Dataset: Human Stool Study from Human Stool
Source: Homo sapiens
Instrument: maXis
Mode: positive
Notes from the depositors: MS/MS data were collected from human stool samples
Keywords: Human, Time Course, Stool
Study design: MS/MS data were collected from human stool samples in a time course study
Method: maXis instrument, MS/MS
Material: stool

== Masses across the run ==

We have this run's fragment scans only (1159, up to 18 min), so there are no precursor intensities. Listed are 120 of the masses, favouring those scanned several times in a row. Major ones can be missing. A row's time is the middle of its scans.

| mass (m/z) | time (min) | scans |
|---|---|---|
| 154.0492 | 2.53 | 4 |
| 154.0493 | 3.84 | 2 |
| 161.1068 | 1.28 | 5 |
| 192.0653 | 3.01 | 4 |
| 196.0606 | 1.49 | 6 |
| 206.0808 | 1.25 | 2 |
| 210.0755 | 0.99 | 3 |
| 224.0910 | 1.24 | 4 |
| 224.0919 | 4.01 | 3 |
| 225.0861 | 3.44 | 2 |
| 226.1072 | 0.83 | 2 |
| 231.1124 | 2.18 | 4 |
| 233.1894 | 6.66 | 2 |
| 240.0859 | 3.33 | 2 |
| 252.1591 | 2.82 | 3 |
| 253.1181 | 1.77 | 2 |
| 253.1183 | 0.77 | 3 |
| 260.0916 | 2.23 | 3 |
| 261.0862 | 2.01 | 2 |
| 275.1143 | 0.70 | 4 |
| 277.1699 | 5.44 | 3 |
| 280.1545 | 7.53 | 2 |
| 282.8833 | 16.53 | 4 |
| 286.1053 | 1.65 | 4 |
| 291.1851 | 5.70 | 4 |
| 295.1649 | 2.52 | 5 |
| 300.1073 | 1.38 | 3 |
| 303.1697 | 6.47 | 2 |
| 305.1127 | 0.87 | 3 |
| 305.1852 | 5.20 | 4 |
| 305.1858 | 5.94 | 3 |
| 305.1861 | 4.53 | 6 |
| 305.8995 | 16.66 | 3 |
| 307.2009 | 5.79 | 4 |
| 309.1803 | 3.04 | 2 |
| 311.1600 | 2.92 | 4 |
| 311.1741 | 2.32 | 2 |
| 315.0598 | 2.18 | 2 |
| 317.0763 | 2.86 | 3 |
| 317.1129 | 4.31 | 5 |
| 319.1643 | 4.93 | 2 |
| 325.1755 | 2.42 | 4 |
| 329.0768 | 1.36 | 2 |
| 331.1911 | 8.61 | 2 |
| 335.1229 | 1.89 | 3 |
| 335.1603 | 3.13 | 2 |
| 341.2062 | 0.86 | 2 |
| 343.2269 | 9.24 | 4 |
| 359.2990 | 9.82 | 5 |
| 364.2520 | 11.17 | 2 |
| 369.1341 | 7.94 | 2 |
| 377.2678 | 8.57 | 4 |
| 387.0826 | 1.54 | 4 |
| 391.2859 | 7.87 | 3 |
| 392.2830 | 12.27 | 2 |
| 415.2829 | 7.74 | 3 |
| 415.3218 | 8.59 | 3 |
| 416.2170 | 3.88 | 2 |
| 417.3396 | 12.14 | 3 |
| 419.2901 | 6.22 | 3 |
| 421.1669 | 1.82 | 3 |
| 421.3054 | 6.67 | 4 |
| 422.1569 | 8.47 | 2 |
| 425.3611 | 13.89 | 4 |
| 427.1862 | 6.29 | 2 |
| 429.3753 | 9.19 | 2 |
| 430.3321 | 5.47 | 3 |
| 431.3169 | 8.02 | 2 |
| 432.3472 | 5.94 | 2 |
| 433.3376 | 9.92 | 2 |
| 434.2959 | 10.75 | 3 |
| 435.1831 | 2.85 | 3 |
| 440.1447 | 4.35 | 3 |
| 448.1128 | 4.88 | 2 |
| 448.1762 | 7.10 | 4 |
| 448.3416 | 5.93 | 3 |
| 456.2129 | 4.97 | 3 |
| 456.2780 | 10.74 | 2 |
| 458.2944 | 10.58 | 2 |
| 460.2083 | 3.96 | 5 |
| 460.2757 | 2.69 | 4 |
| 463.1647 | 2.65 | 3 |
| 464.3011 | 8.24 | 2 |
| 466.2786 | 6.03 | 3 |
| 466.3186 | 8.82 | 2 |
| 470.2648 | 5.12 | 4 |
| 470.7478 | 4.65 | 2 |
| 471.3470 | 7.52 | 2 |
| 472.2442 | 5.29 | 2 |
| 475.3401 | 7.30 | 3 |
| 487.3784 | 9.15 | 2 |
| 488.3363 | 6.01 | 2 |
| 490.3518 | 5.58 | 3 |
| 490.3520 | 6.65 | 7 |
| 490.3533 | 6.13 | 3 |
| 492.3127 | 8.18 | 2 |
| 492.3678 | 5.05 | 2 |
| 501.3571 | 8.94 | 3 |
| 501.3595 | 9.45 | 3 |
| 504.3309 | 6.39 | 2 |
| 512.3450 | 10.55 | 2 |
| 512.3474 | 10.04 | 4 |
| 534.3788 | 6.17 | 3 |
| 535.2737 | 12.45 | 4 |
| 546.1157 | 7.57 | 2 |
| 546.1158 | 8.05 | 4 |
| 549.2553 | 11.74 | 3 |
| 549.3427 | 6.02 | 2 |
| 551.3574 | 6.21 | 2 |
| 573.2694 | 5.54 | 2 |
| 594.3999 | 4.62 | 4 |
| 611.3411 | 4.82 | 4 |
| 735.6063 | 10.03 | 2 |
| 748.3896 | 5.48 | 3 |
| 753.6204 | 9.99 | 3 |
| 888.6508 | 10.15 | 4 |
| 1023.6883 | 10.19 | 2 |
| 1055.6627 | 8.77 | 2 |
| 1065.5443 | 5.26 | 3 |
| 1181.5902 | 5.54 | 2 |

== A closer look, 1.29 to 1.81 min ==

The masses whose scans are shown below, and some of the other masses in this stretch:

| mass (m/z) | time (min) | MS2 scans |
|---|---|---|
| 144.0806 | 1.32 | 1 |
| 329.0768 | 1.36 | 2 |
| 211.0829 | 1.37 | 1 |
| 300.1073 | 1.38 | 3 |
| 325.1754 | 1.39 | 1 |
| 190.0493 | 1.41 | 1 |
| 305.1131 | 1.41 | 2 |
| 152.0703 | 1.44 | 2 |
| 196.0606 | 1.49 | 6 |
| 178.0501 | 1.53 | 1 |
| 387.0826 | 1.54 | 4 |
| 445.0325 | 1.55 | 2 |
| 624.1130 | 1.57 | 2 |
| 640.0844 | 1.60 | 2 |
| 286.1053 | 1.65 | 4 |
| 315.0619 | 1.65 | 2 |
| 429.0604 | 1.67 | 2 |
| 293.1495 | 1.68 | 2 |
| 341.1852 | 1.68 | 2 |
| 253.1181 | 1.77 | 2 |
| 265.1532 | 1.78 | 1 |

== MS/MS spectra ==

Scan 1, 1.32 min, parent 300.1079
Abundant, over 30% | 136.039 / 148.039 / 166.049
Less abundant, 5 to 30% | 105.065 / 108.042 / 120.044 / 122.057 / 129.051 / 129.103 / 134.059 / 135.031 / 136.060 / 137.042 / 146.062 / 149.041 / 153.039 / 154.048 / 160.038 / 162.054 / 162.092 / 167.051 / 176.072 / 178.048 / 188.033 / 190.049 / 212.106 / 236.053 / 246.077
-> Likely formula C13H17NO7 ([M+H]+, ion C13H18NO7+).
Assigned peaks:
  m/z 120.044 C7H6NO+ (C6H12O6 lost)
  m/z 134.059 C8H8NO+ (C5H10O6 lost)
  m/z 135.031 C7H5NO2+•
  m/z 136.039 C7H6NO2+ (C6H12O5 lost)
  m/z 136.060 C4H10NO4+ (C9H8O3 lost)
  m/z 148.039 C8H6NO2+ (C5H12O5 lost)
  m/z 153.039 C4H9O6+ (C9H9NO lost)
  m/z 162.054 C9H8NO2+ (C4H10O5 lost)
  m/z 162.092 C10H12NO+ (C3H6O6 lost)
  m/z 166.049 C8H8NO3+ (C5H10O4 lost)
  m/z 188.033 C10H6NO3+
  m/z 190.049 C10H8NO3+
  m/z 246.077 C13H12NO4+ (3 H2O lost)

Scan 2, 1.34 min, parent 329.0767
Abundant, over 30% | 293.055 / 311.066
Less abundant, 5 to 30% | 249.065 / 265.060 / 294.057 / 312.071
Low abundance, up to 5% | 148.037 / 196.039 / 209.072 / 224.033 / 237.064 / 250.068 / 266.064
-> Likely formula C16H12N2O6 ([M+H]+, ion C16H13N2O6+).
Assigned peaks:
  m/z 249.065 C15H9N2O2+ (CH4O4 lost)
  m/z 265.060 C15H9N2O3+ (CH2O2 + H2O lost)
  m/z 293.055 C16H9N2O4+ (2 H2O lost)
  m/z 311.066 C16H11N2O5+ (H2O lost)
Structure candidates for C16H12N2O6 [M+H]+, most likely first:
  Actinocin, Cc1c2oc3c(C)ccc(C(=O)O)c3nc-2c(C(=O)O)c(N)c1=O, p=11%
  not listed, p=89%

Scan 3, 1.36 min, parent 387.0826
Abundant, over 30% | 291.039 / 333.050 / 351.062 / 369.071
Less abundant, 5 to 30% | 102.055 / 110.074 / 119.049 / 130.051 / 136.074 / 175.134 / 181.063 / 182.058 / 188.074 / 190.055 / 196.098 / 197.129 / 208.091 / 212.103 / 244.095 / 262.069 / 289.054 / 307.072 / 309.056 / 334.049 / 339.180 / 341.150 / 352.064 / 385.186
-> Likely formula C18H14N2O8 ([M+H]+, ion C18H15N2O8+). A better scan would help confirm this.
Assigned peaks:
  m/z 102.055 C4H8NO2+
  m/z 119.049 C8H7O+
  m/z 130.051 C8H6N2+•
  m/z 136.074 C8H10NO+
  m/z 182.058 C9H10O4+•
  m/z 196.098 C13H12N2+•
  m/z 262.069 C13H12NO5+ (C5H3NO3 lost)
  m/z 307.072 C17H11N2O4+ (CH4O4 lost)
  m/z 351.062 C18H11N2O6+ (2 H2O lost)
  m/z 369.071 C18H13N2O7+ (H2O lost)

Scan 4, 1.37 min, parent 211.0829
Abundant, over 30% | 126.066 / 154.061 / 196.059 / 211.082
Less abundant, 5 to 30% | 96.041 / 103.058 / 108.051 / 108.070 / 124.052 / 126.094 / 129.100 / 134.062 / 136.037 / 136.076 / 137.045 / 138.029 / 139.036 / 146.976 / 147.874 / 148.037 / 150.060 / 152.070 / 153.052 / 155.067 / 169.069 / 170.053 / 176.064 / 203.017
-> Likely formula C8H10N4O3 ([M+H]+, ion C8H11N4O3+). Class: Imidazopyrimidines.
Assigned peaks:
  m/z 126.066 C5H8N3O+ (C3H3NO2 lost)
  m/z 137.045 C5H5N4O+ (C3H6O2 lost)
  m/z 138.029 C5H4N3O2+ (C3H7NO lost)
  m/z 139.036 C5H5N3O2+•
  m/z 148.037 C6H4N4O+•
  m/z 153.052 C6H7N3O2+•
  m/z 154.061 C6H8N3O2+ (C2H3NO lost)
  m/z 196.059 C7H8N4O3+•
  m/z 211.082 precursor
Structure candidates for C8H10N4O3 [M+H]+, most likely first:
  1,3,7-trimethyluric acid, Cn1c(=O)c2c(nc(O)n2C)n(C)c1=O, p=48%
  1,7,9-trimethyl-3H-purine-2,6,8-trione, Cn1c(=O)[nH]c2c(c1=O)n(C)c(=O)n2C, p=12%
  2-methoxy-1,7-dimethyl-9H-purine-6,8-dione, COc1nc2nc(O)n(C)c2c(=O)n1C (in silico), p=3%
  not listed, p=37%

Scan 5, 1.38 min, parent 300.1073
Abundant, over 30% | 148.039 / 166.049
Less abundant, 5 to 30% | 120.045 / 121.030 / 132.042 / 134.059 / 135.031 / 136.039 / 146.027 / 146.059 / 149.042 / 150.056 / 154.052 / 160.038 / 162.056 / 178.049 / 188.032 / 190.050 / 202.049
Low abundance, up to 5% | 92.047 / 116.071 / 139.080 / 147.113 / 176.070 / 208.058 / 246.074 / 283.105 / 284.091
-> Likely formula C13H17NO7 ([M+H]+, ion C13H18NO7+).
Assigned peaks:
  m/z 116.071 C5H10NO2+ (C8H8O5 lost)
  m/z 120.045 C7H6NO+ (C6H12O6 lost)
  m/z 134.059 C8H8NO+ (C5H10O6 lost)
  m/z 136.039 C7H6NO2+ (C6H12O5 lost)
  m/z 146.059 C9H8NO+ (C4H10O6 lost)
  m/z 148.039 C8H6NO2+ (C5H12O5 lost)
  m/z 160.038 C9H6NO2+
  m/z 162.056 C9H8NO2+ (C4H10O5 lost)
  m/z 166.049 C8H8NO3+ (C5H10O4 lost)
  m/z 176.070 C10H10NO2+ (C3H8O5 lost)
  m/z 178.049 C9H8NO3+ (C4H10O4 lost)
  m/z 190.050 C10H8NO3+
  m/z 202.049 C11H8NO3+
  m/z 246.074 C13H12NO4+ (3 H2O lost)

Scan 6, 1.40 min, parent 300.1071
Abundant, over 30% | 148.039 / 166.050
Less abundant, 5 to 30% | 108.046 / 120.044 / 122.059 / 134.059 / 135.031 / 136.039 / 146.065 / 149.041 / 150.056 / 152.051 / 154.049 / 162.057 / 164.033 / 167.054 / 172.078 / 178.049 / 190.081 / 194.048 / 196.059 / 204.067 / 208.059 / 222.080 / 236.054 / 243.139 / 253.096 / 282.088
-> Ion formula C13H18NO7+; adduct and structure open.
Assigned peaks:
  m/z 120.044 C7H6NO+ (C6H12O6 lost)
  m/z 122.059 C7H8NO+ (C6H10O6 lost)
  m/z 134.059 C8H8NO+ (C5H10O6 lost)
  m/z 135.031 C7H5NO2+•
  m/z 136.039 C7H6NO2+ (C6H12O5 lost)
  m/z 148.039 C8H6NO2+ (C5H12O5 lost)
  m/z 154.049 C7H8NO3+ (C6H10O4 lost)
  m/z 164.033 C8H6NO3+ (C5H12O4 lost)
  m/z 166.050 C8H8NO3+ (C5H10O4 lost)
  m/z 178.049 C9H8NO3+ (C4H10O4 lost)
  m/z 196.059 C9H10NO4+ (C4H8O3 lost)
  m/z 204.067 C11H10NO3+
  m/z 208.059 C10H10NO4+ (C3H8O3 lost)
  m/z 236.054 C11H10NO5+

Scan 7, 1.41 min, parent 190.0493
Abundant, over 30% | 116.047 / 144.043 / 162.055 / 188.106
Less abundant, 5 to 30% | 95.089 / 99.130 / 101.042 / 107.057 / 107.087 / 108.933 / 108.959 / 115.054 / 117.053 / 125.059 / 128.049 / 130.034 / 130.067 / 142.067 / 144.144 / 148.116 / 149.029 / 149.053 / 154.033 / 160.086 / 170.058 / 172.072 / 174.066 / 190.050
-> Likely formula C10H7NO3 ([M+H]+, ion C10H8NO3+).

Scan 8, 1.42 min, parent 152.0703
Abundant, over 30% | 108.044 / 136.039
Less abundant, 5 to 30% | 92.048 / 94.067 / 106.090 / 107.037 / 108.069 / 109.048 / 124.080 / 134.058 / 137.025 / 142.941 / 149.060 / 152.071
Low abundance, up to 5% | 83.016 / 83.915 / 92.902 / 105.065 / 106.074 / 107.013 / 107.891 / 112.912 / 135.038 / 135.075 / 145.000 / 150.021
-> Ion formula probably C8H10NO2+. Possibly formed in the source.
Assigned peaks:
  m/z 108.044 C6H6NO+ (C2H4O lost)
  m/z 136.039 C7H6NO2+ (CH4 lost)
  m/z 152.071 precursor

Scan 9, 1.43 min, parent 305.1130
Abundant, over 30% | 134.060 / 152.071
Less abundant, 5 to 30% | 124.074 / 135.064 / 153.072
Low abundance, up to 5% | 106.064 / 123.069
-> Likely formula C15H16N2O5 ([M+H]+, ion C15H17N2O5+). Class: Pyridines and derivatives.
Assigned peaks:
  m/z 134.060 C8H8NO+ (C7H9NO4 lost)
  m/z 152.071 C8H10NO2+ (C7H7NO3 lost)

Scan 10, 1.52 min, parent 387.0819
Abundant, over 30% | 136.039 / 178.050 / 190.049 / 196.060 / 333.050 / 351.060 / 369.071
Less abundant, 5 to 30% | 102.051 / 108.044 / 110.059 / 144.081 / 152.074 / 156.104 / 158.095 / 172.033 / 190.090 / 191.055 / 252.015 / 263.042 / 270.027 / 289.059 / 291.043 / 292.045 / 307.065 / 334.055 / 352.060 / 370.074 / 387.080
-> Likely formula C18H14N2O8 ([M+H]+, ion C18H15N2O8+). A better scan would help confirm this.
Assigned peaks:
  m/z 108.044 C6H6NO+
  m/z 136.039 C7H6NO2+
  m/z 144.081 C10H10N+
  m/z 178.050 C9H8NO3+
  m/z 190.049 C10H8NO3+ (C8H7NO5 lost)
  m/z 196.060 C9H10NO4+ (C9H5NO4 lost)
  m/z 252.015 C10H6NO7+ (C8H9NO lost)
  m/z 263.042 C12H9NO6+•
  m/z 289.059 C17H9N2O3+
  m/z 292.045 C13H10NO7+ (C5H5NO lost)
  m/z 351.060 C18H11N2O6+ (2 H2O lost)
  m/z 369.071 C18H13N2O7+ (H2O lost)
  m/z 387.080 precursor

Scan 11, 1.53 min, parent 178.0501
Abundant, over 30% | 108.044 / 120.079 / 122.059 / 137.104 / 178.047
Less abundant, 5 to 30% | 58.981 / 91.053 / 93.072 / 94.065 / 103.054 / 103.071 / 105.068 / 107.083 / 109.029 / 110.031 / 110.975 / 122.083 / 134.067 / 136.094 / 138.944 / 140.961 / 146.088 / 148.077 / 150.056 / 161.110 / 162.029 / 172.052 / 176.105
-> Low-mass fragments fit 103.054 C8H7+. Formula: undetermined. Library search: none.

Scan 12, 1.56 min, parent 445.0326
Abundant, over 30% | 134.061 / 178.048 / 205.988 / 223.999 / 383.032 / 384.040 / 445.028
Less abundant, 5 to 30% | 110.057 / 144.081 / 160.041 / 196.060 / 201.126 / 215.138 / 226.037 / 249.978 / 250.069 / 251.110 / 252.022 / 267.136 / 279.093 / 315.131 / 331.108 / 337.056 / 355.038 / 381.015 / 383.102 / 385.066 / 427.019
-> Neutral losses: CH2O2 + H2O to 381.015. Low-mass fragments fit 144.081 C10H10N+. Formula candidates: C20H14FN2O5S2+, score 0.17. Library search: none.

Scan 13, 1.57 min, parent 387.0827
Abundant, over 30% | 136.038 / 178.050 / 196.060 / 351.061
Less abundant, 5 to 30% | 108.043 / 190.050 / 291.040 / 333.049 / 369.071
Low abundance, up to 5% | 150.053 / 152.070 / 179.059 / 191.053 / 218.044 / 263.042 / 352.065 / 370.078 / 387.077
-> Likely formula C18H14N2O8 ([M+H]+, ion C18H15N2O8+). A better scan would help confirm this.
Assigned peaks:
  m/z 136.038 C7H6NO2+
  m/z 178.050 C9H8NO3+
  m/z 190.050 C10H8NO3+ (C8H7NO5 lost)
  m/z 196.060 C9H10NO4+ (C9H5NO4 lost)
  m/z 351.061 C18H11N2O6+ (2 H2O lost)
  m/z 369.071 C18H13N2O7+ (H2O lost)
  m/z 387.077 precursor

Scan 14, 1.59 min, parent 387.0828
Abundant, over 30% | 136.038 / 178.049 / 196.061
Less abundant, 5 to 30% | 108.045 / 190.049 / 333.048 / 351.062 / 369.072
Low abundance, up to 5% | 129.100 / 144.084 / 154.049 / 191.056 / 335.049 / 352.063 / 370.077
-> Ion formula probably C18H15N2O8+. A better scan would help confirm this.
Assigned peaks:
  m/z 108.045 C6H6NO+
  m/z 136.038 C7H6NO2+
  m/z 154.049 C7H8NO3+
  m/z 178.049 C9H8NO3+
  m/z 190.049 C10H8NO3+ (C8H7NO5 lost)
  m/z 196.061 C9H10NO4+ (C9H5NO4 lost)
  m/z 351.062 C18H11N2O6+ (2 H2O lost)
  m/z 369.072 C18H13N2O7+ (H2O lost)

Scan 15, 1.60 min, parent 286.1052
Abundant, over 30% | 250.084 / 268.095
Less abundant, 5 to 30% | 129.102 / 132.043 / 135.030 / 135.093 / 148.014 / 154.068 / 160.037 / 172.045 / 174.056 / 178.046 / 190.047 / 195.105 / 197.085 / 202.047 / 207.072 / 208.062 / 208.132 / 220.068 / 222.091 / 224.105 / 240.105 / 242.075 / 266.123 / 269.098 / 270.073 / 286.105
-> Neutral losses: H2O to 268.095, 2 H2O to 250.084. Formula candidates: C9H21NO7P+, score 0.75. The first would be C9H20NO7P as [M+H]+. Under C9H21NO7P+: assigned ions: 270.073 C8H17NO7P+, 268.095 C9H19NO6P+, 250.084 C9H17NO5P+, 224.105 C8H19NO4P+, 202.047 C4H13NO6P+, 190.047 C3H13NO6P+, 160.037 C2H11NO5P+, 132.043 C8H6NO+. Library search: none.

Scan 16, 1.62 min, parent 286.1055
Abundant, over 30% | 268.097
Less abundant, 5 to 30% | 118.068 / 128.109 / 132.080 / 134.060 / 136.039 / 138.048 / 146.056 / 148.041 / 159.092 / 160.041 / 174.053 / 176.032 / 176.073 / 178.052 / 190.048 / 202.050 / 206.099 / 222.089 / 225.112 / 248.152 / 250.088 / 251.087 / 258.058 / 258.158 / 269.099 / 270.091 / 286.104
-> Neutral losses: CH2O2 + H2O to 222.089. Formula candidates: C16H16NO4+, score 0.78. The first would be C16H15NO4 as [M+H]+. Under C16H16NO4+: fragments: 268.097 C16H14NO3+, 250.088 C16H12NO2+, 202.050 C11H8NO3+, 190.048 C10H8NO3+, 136.039 C7H6NO2+, 134.060 C8H8NO+, 132.080 C9H10N+. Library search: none.

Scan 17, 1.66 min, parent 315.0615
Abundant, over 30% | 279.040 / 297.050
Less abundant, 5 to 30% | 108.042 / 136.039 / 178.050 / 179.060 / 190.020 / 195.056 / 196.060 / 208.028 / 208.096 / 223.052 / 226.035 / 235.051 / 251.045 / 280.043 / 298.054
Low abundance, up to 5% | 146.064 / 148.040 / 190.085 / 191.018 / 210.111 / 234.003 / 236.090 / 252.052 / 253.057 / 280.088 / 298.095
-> Likely formula C15H10N2O6 ([M+H]+, ion C15H11N2O6+).
Assigned peaks:
  m/z 136.039 C7H6NO2+ (C8H5NO4 lost)
  m/z 178.050 C9H8NO3+ (C6H3NO3 lost)
  m/z 179.060 C12H7N2+ (C3H4O6 lost)
  m/z 195.056 C12H7N2O+ (C3H4O5 lost)
  m/z 226.035 C9H8NO6+ (C6H3N lost)
  m/z 297.050 C15H9N2O5+ (H2O lost)

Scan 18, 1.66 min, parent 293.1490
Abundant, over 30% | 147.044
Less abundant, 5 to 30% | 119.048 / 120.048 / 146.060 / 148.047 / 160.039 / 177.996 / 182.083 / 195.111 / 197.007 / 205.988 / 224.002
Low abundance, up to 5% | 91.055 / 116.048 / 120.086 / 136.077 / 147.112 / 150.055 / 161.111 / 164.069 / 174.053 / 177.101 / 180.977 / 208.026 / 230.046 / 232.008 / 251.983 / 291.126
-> Ion formula C15H21N2O4+; adduct and structure open. A better scan would help confirm this.
Assigned peaks:
  m/z 91.055 C7H7+
  m/z 119.048 C8H7O+ (C7H14N2O3 lost)
  m/z 146.060 C9H8NO+ (C6H13NO3 lost)
  m/z 147.044 C9H7O2+ (C6H14N2O2 lost)
  m/z 147.112 C6H15N2O2+ (C9H6O2 lost)
  m/z 160.039 C9H6NO2+ (C6H15NO2 lost)
Structure candidates for C15H20N2O4 [M+H]+, most likely first:
  NC(CCCCNC(=O)C=Cc1ccc(O)cc1)C(=O)O (in silico), p=7%
  NCCCCC(NC(=O)C=Cc1ccc(O)cc1)C(=O)O (in silico), p=3%
  not listed, p=90%

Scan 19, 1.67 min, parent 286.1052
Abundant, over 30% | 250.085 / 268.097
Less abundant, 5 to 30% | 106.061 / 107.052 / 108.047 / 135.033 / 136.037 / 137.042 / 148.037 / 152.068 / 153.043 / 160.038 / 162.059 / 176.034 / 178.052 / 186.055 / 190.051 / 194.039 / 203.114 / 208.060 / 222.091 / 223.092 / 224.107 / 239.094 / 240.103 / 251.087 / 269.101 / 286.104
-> Neutral losses: 2 H2O to 250.085. Formula candidates: C8H20N3O6S+, score 0.17. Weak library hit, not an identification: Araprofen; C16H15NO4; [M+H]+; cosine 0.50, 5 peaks.

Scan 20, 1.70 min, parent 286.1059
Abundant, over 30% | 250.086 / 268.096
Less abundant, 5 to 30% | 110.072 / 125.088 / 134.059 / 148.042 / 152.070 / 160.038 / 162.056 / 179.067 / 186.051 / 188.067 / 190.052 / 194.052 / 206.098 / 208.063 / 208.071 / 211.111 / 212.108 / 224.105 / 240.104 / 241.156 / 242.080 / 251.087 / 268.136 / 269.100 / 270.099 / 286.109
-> Neutral losses: H2O to 268.096. Formula candidates: C16H16NO4+, score 0.86. The first would be C16H15NO4 as [M+H]+. Under C16H16NO4+: assigned product ions: 268.096 C16H14NO3+, 250.086 C16H12NO2+, 242.080 C14H12NO3+, 224.105 C15H14NO+, 212.108 C14H14NO+, 211.111 C15H15O+, 160.038 C9H6NO2+, 152.070 C8H10NO2+, 134.059 C8H8NO+. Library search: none.

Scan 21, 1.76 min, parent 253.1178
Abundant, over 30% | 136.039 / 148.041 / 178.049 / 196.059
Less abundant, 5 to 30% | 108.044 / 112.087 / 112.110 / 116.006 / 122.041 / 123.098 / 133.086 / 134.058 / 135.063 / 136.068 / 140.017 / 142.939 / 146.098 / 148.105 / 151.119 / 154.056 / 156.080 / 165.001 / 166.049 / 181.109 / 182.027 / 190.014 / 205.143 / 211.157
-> Ion formula probably C12H17N2O4+.
Assigned peaks:
  m/z 108.044 C6H6NO+ (C6H11NO3 lost)
  m/z 133.086 C6H13O3+ (C6H4N2O lost)
  m/z 136.039 C7H6NO2+ (C5H11NO2 lost)
  m/z 156.080 C11H10N+
  m/z 166.049 C8H8NO3+ (C4H9NO lost)
  m/z 178.049 C9H8NO3+ (C3H9NO lost)
  m/z 181.109 C10H15NO2+•

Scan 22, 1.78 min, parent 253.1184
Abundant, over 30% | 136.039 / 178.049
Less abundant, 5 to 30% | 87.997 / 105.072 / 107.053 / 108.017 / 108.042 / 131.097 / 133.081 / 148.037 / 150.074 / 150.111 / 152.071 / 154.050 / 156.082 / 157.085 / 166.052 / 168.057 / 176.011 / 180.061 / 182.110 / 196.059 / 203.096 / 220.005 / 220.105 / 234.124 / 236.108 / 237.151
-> Likely formula C12H16N2O4 ([M+H]+, ion C12H17N2O4+).
Assigned peaks:
  m/z 136.039 C7H6NO2+ (C5H11NO2 lost)
  m/z 152.071 C8H10NO2+ (C4H7NO2 lost)
  m/z 154.050 C7H8NO3+ (C5H9NO lost)
  m/z 157.085 C8H13O3+ (C4H4N2O lost)
  m/z 178.049 C9H8NO3+ (C3H9NO lost)

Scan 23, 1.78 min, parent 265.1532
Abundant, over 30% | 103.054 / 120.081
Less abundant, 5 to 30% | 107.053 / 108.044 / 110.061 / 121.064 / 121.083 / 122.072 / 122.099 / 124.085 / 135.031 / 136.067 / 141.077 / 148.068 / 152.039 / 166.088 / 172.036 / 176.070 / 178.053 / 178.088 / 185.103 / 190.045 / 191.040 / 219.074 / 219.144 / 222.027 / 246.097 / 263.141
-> Likely formula C14H20N2O3 ([M+H]+, ion C14H21N2O3+). A better scan would help confirm this.
Assigned peaks:
  m/z 103.054 C8H7+ (C6H14N2O3 lost)
  m/z 108.044 C6H6NO+ (C8H15NO2 lost)
  m/z 120.081 C8H10N+ (C6H11NO3 lost)
  m/z 121.064 C8H9O+ (C6H12N2O2 lost)
  m/z 122.072 C8H10O+•
  m/z 135.031 C7H5NO2+•
  m/z 176.070 C10H10NO2+ (C4H11NO lost)

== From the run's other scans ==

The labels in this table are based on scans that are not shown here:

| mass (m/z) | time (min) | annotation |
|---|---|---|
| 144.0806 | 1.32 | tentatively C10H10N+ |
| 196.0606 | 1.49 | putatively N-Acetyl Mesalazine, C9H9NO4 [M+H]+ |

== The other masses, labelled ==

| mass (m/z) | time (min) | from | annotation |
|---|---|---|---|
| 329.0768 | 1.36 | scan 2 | probably C16H12N2O6 [M+H]+ |
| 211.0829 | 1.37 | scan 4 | probably C8H10N4O3 [M+H]+ |
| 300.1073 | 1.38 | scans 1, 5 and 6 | probably C13H17NO7 [M+H]+ |
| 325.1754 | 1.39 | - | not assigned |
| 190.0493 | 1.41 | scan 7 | probably C10H7NO3 [M+H]+ |
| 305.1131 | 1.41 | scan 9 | probably C15H16N2O5 [M+H]+ |
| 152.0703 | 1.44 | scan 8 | tentatively C8H10NO2+ |
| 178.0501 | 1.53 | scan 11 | not assigned |
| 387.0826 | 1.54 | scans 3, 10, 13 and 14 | probably C18H14N2O8 [M+H]+ |
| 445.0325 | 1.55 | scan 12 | not assigned |
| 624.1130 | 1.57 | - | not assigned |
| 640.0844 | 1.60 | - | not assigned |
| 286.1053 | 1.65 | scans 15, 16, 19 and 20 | not assigned |
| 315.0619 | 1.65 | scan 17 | probably C15H10N2O6 [M+H]+ |
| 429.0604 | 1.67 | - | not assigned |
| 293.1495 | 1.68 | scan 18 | probably C15H21N2O4+ |
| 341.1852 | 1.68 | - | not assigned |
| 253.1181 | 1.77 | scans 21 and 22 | probably C12H16N2O4 [M+H]+ |
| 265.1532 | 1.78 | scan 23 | probably C14H20N2O3 [M+H]+ |